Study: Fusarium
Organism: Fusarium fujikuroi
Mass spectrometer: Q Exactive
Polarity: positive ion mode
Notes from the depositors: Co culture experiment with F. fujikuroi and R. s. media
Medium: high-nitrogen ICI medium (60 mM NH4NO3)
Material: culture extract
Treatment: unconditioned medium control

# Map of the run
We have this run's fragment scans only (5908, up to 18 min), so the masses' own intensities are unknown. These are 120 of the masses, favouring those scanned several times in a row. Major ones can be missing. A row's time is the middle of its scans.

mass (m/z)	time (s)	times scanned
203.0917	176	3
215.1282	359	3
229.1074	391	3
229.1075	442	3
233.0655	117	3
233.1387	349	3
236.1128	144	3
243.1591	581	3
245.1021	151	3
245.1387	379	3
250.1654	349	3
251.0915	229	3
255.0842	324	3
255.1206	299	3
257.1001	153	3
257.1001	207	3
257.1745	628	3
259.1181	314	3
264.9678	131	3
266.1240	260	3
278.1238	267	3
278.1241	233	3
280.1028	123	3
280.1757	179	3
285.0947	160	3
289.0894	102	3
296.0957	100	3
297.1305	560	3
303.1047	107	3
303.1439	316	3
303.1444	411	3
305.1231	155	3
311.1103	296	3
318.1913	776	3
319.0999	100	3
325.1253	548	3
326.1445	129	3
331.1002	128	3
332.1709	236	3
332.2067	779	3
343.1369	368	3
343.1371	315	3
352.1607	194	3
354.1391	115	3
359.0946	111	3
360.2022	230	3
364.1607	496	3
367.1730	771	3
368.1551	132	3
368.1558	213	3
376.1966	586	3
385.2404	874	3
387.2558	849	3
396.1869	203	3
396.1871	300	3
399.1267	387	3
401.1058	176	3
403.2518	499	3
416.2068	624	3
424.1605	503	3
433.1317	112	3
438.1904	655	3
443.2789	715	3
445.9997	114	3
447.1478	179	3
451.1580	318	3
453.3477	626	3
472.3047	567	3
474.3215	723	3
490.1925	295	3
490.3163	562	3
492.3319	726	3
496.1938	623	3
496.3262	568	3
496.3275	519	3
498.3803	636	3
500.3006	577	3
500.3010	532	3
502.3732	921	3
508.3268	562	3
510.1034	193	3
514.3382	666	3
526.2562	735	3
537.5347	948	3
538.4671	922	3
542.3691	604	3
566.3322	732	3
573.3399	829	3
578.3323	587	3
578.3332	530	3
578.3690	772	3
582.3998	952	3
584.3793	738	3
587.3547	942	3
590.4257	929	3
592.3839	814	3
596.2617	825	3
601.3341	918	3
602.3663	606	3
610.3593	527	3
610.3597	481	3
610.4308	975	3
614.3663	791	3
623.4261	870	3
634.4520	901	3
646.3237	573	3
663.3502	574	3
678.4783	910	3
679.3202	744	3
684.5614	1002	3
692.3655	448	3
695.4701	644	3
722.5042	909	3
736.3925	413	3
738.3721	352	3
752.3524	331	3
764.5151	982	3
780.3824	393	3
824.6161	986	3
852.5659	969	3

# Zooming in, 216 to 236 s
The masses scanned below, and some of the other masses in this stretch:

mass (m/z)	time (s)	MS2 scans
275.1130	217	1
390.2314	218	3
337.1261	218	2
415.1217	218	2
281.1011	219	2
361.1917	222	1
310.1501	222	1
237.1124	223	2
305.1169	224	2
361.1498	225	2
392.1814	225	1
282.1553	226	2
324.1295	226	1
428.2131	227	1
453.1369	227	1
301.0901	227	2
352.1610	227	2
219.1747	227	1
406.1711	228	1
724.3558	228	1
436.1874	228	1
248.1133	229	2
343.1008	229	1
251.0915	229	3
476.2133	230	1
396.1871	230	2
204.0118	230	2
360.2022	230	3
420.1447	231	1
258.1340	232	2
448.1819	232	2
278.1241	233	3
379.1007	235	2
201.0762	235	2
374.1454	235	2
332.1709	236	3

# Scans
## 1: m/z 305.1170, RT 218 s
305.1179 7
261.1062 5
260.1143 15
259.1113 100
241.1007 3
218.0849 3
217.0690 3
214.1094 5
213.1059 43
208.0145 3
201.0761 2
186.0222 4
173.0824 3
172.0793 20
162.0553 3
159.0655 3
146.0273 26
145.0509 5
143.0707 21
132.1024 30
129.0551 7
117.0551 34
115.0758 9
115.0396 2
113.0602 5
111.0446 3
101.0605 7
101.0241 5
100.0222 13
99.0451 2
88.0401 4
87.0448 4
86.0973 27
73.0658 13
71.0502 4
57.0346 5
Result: Likely formula C12H20N2O5S ([M+H]+, ion C12H21N2O5S+). Estimated probability 0.99. Likely class: Carboxylic acids and derivatives.
Peaks: 57.0346: C3H5O+ | 73.0658: C4H9O+ | 86.0973: C5H12N+ | 100.0222: C4H6NS+ | 101.0605: C5H9O2+ | 113.0602: C6H9O2+ | 115.0758: C6H11O2+ | 117.0551: C5H9O3+ | 129.0551: C6H9O3+ | 132.1024: C6H14NO2+ | 145.0509: C6H9O4+ | 146.0273: C5H8NO2S+ | 172.0793: C8H14NOS+ | 213.1059: C10H17N2OS+ (loss of C2H4O4) | 259.1113: C11H19N2O3S+ (loss of CH2O2) | 305.1179: C12H21N2O5S+ (precursor)

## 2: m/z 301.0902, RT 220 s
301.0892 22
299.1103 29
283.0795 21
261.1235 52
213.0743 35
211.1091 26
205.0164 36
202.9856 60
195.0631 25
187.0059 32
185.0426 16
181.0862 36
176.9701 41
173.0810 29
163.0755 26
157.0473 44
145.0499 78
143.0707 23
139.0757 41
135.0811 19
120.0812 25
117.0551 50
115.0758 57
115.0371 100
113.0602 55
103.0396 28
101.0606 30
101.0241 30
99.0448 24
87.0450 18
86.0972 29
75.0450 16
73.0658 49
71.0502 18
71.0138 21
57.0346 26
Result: Fragments with one fitting formula: 135.0811 C9H11O+, 120.0812 C8H10N+, 117.0551 C5H9O3+, 103.0396 C4H7O3+, 101.0606 C5H9O2+, 101.0241 C4H5O3+, 99.0448 C5H7O2+, 87.0450 C4H7O2+, 86.0972 C5H12N+, 75.0450 C3H7O2+, 73.0658 C4H9O+, 71.0502 C4H7O+, 71.0138 C3H3O2+. Formula: undetermined. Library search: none.

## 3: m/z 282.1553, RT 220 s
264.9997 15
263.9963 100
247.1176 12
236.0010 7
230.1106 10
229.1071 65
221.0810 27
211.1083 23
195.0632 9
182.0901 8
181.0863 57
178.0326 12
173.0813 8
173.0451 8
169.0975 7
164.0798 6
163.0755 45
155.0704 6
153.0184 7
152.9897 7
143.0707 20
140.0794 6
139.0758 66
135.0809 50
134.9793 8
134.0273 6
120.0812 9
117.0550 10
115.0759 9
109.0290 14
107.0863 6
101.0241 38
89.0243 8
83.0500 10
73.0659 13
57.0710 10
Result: Fragments with one fitting formula: 117.0550 C5H9O3+, 115.0759 C6H11O2+, 89.0243 C3H5O3+, 73.0659 C4H9O+. Formula: undetermined. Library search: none.

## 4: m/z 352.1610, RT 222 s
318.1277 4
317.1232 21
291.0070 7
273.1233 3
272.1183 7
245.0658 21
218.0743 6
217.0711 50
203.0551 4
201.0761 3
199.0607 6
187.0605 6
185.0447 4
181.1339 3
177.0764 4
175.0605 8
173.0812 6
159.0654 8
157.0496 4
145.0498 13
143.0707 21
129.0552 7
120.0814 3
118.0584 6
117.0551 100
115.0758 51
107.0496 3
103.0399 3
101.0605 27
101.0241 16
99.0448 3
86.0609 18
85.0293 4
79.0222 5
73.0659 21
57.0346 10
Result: Fragments with one fitting formula: 129.0552 C6H9O3+, 117.0551 C5H9O3+, 101.0605 C5H9O2+, 101.0241 C4H5O3+, 86.0609 C4H8NO+, 73.0659 C4H9O+. Formula: undetermined. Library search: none.

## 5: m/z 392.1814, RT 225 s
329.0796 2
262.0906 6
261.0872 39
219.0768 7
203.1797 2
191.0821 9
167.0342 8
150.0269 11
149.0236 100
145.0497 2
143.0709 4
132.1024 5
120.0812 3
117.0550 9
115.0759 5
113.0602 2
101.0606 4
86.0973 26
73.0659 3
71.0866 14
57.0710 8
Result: Likely formula C19H25N3O6 ([M+H]+, ion C19H26N3O6+). Estimated probability 0.86.
Peaks: 57.0710: C4H9+ | 71.0866: C5H11+ | 86.0973: C5H12N+ | 115.0759: C6H11O2+ | 117.0550: C5H9O3+ | 132.1024: C6H14NO2+ | 149.0236: C8H5O3+ | 167.0342: C8H7O4+ | 191.0821: C10H11N2O2+ | 219.0768: C11H11N2O3+ | 261.0872: C13H13N2O4+

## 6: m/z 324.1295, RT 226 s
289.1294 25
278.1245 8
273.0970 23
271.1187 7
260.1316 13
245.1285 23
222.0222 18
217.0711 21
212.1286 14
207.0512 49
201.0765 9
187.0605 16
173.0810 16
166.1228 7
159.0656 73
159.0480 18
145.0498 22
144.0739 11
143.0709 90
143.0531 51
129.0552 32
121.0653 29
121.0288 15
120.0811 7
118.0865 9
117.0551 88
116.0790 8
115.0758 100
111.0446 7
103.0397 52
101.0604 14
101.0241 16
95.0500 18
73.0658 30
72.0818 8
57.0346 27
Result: Ranked ion formulas (unconfirmed): C12H22NO9+, score 0.72. The first would be C12H21NO9 as [M+H]+. Under C12H22NO9+: assigned ions: 278.1245 C11H20NO7+, 217.0711 C9H13O6+, 212.1286 C11H18NO3+, 207.0512 C7H11O7+, 201.0765 C9H13O5+, 187.0605 C8H11O5+, 173.0810 C8H13O4+, 166.1228 C10H16NO+, 159.0656 C7H11O4+, 145.0498 C6H9O4+, 129.0552 C6H9O3+, 121.0653 C8H9O+, 121.0288 C7H5O2+, 120.0811 C8H10N+, 118.0865 C5H12NO2+, 117.0551 C5H9O3+, 115.0758 C6H11O2+, 111.0446 C6H7O2+, 103.0397 C4H7O3+, 101.0604 C5H9O2+, 101.0241 C4H5O3+, 95.0500 C6H7O+, 73.0658 C4H9O+, 72.0818 C4H10N+, 57.0346 C3H5O+. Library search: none.

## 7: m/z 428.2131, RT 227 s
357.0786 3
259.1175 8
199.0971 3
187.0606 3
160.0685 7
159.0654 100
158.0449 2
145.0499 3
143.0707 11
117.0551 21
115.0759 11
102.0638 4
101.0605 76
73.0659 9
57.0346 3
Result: Ranked ion formulas (unconfirmed): C17H34NO11+, score 0.64. The first would be C17H30O11 as [M+NH4]+. Under C17H34NO11+: fragments: 159.0654 C7H11O4+, 117.0551 C5H9O3+, 115.0759 C6H11O2+, 101.0605 C5H9O2+, 73.0659 C4H9O+. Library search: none.

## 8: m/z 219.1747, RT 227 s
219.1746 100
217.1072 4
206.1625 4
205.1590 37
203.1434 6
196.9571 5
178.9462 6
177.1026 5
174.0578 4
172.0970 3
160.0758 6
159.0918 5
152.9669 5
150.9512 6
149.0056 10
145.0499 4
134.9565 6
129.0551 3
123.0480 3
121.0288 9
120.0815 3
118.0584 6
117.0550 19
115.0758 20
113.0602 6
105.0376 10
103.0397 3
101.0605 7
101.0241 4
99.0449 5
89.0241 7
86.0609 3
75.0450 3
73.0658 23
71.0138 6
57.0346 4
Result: Best ion formula, uncertain: C15H23O+.

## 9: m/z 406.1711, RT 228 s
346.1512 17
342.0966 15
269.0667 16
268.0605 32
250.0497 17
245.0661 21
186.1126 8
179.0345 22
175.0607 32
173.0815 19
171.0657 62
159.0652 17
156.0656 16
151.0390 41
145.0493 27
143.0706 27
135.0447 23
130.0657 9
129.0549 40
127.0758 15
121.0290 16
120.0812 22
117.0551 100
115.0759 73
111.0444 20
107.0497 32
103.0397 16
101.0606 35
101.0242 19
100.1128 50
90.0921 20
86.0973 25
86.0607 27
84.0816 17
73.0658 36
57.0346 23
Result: Best ion formula, uncertain: C17H28NO10+. Estimated probability 0.67.
Peaks: 57.0346: C3H5O+ | 73.0658: C4H9O+ | 84.0816: C5H10N+ | 86.0607: C4H8NO+ | 86.0973: C5H12N+ | 90.0921: C4H12NO+ | 100.1128: C6H14N+ | 101.0242: C4H5O3+ | 101.0606: C5H9O2+ | 103.0397: C4H7O3+ | 107.0497: C7H7O+ | 111.0444: C6H7O2+ | 115.0759: C6H11O2+ | 117.0551: C5H9O3+ | 120.0812: C8H10N+ | 121.0290: C7H5O2+ | 127.0758: C7H11O2+ | 129.0549: C6H9O3+ | 130.0657: C9H8N+ | 135.0447: C8H7O2+ | 145.0493: C6H9O4+ | 151.0390: C8H7O3+ | 156.0656: C7H10NO3+ | 159.0652: C7H11O4+ | 171.0657: C8H11O4+ | 173.0815: C8H13O4+ | 175.0607: C7H11O5+ | 179.0345: C9H7O4+ | 186.1126: C9H16NO3+ | 245.0661: C10H13O7+ | 342.0966: C15H18O9+• | 346.1512: C15H24NO8+ (loss of C2H4O2)

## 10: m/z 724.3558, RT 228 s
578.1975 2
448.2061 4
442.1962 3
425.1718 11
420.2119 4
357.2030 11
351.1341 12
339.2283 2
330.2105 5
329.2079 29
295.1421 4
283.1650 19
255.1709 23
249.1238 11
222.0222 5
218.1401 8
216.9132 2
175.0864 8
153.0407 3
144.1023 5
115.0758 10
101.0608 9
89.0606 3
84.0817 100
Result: Fragments with one fitting formula: 101.0608 C5H9O2+, 84.0817 C5H10N+. Formula: undetermined. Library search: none.

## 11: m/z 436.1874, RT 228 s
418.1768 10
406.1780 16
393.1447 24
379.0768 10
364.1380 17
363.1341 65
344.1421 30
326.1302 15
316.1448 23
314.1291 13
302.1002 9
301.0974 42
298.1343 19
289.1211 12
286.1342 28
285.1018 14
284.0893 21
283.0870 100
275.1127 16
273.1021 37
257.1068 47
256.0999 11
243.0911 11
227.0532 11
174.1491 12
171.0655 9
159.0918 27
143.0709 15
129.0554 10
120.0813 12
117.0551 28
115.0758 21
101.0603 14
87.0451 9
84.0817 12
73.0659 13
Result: Precursor loses CH2O to 406.1780. Fragments with one fitting formula: 159.0918 C10H11N2+, 129.0554 C6H9O3+, 120.0813 C8H10N+, 117.0551 C5H9O3+, 101.0603 C5H9O2+, 87.0451 C4H7O2+, 84.0817 C5H10N+, 73.0659 C4H9O+. Formula: undetermined. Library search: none.

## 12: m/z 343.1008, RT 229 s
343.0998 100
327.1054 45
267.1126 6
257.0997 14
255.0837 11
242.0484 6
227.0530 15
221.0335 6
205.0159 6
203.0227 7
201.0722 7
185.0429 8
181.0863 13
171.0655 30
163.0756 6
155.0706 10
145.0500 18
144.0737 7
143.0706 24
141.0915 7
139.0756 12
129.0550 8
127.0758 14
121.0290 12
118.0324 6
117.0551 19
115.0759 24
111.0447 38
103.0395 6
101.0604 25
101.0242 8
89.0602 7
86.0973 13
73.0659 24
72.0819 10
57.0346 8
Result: Fragments with one fitting formula: 117.0551 C5H9O3+, 115.0759 C6H11O2+, 111.0447 C6H7O2+, 103.0395 C4H7O3+, 101.0604 C5H9O2+, 101.0242 C4H5O3+, 89.0602 C4H9O2+, 86.0973 C5H12N+, 73.0659 C4H9O+, 72.0819 C4H10N+, 57.0346 C3H5O+. Formula: undetermined. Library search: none.

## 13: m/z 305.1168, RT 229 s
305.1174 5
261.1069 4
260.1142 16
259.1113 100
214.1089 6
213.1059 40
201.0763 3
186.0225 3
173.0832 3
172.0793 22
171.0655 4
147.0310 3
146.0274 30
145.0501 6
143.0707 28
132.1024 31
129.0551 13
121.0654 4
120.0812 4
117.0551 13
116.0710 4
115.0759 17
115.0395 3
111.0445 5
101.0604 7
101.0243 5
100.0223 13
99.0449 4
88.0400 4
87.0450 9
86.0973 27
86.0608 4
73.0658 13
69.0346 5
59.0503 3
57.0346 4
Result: Likely formula C12H20N2O5S ([M+H]+, ion C12H21N2O5S+). Estimated probability 0.98. Likely class: Carboxylic acids and derivatives.
Peaks: 69.0346: C4H5O+ | 73.0658: C4H9O+ | 86.0973: C5H12N+ | 87.0450: C4H7O2+ | 99.0449: C5H7O2+ | 100.0223: C4H6NS+ | 101.0604: C5H9O2+ | 111.0445: C6H7O2+ | 115.0759: C6H11O2+ | 116.0710: C5H10NO2+ | 117.0551: C5H9O3+ | 129.0551: C6H9O3+ | 132.1024: C6H14NO2+ | 145.0501: C6H9O4+ | 146.0274: C5H8NO2S+ | 172.0793: C8H14NOS+ | 213.1059: C10H17N2OS+ (loss of C2H4O4) | 259.1113: C11H19N2O3S+ (loss of CH2O2) | 305.1174: C12H21N2O5S+ (precursor)

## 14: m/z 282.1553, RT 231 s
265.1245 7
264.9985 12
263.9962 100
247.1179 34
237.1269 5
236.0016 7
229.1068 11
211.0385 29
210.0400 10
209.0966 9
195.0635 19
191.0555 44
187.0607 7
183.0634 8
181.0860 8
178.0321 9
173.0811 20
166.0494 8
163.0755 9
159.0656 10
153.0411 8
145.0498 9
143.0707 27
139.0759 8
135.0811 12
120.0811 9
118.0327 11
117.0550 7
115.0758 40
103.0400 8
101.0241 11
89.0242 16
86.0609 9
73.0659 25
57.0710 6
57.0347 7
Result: Fragments with one fitting formula: 117.0550 C5H9O3+, 103.0400 C4H7O3+, 89.0242 C3H5O3+, 86.0609 C4H8NO+, 73.0659 C4H9O+, 57.0710 C4H9+. Formula: undetermined. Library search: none.

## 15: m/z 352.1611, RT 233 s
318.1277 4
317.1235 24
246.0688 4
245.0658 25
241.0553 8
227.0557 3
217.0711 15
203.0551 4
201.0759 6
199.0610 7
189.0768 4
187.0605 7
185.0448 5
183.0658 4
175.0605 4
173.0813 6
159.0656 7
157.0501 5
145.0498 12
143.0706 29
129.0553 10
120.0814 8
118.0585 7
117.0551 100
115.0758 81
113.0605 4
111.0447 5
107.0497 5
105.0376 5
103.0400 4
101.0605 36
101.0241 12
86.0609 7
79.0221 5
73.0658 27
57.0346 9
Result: Fragments with one fitting formula: 129.0553 C6H9O3+, 120.0814 C8H10N+, 117.0551 C5H9O3+, 115.0758 C6H11O2+, 111.0447 C6H7O2+, 101.0605 C5H9O2+, 101.0241 C4H5O3+, 86.0609 C4H8NO+, 73.0658 C4H9O+, 57.0346 C3H5O+. Ranked ion formulas (unconfirmed): C14H26NO9+, score 0.41. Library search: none.

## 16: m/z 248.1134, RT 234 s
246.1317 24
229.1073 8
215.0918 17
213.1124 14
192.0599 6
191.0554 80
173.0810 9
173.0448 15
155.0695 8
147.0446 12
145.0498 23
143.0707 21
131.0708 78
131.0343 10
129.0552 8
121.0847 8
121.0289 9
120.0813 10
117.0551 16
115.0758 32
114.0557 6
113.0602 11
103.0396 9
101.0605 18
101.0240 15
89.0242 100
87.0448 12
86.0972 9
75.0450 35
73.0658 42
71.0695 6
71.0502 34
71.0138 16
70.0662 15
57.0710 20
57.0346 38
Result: Best ion formula, uncertain: C10H18NO6+. Another ion of the same compound would help confirm this. Estimated probability 0.69.
Peaks: 57.0346: C3H5O+ | 57.0710: C4H9+ | 70.0662: C4H8N+ | 71.0138: C3H3O2+ | 71.0502: C4H7O+ | 73.0658: C4H9O+ | 75.0450: C3H7O2+ | 86.0972: C5H12N+ | 87.0448: C4H7O2+ | 89.0242: C3H5O3+ | 101.0240: C4H5O3+ | 101.0605: C5H9O2+ | 103.0396: C4H7O3+ | 113.0602: C6H9O2+ | 114.0557: C5H8NO2+ | 115.0758: C6H11O2+ | 117.0551: C5H9O3+ | 120.0813: C8H10N+ | 121.0289: C7H5O2+ | 129.0552: C6H9O3+ | 131.0343: C5H7O4+ | 131.0708: C6H11O3+ | 145.0498: C6H9O4+ | 147.0446: C9H7O2+ | 173.0448: C7H9O5+ (loss of C3H9NO) | 173.0810: C8H13O4+ (loss of C2H5NO2) | 191.0554: C7H11O6+ (loss of C3H7N)

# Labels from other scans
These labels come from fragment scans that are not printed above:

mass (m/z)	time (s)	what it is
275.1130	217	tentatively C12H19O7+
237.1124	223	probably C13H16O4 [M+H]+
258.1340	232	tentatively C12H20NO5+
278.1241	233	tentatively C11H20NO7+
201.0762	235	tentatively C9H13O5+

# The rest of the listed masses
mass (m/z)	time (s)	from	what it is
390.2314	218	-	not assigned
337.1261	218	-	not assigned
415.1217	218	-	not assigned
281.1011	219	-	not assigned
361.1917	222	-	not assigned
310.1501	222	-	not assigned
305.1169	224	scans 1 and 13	probably C12H20N2O5S [M+H]+
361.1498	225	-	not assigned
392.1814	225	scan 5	probably C19H25N3O6 [M+H]+
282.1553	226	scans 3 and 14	not assigned
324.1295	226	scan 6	not assigned
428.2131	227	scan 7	not assigned
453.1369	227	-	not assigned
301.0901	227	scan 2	not assigned
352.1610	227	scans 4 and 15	not assigned
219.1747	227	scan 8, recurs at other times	tentatively C15H23O+ (perhaps background, or a peak's tail)
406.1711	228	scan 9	tentatively C17H28NO10+
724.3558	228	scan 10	not assigned
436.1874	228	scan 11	not assigned
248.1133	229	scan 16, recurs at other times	tentatively C10H18NO6+ (perhaps background, or a peak's tail)
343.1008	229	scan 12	not assigned
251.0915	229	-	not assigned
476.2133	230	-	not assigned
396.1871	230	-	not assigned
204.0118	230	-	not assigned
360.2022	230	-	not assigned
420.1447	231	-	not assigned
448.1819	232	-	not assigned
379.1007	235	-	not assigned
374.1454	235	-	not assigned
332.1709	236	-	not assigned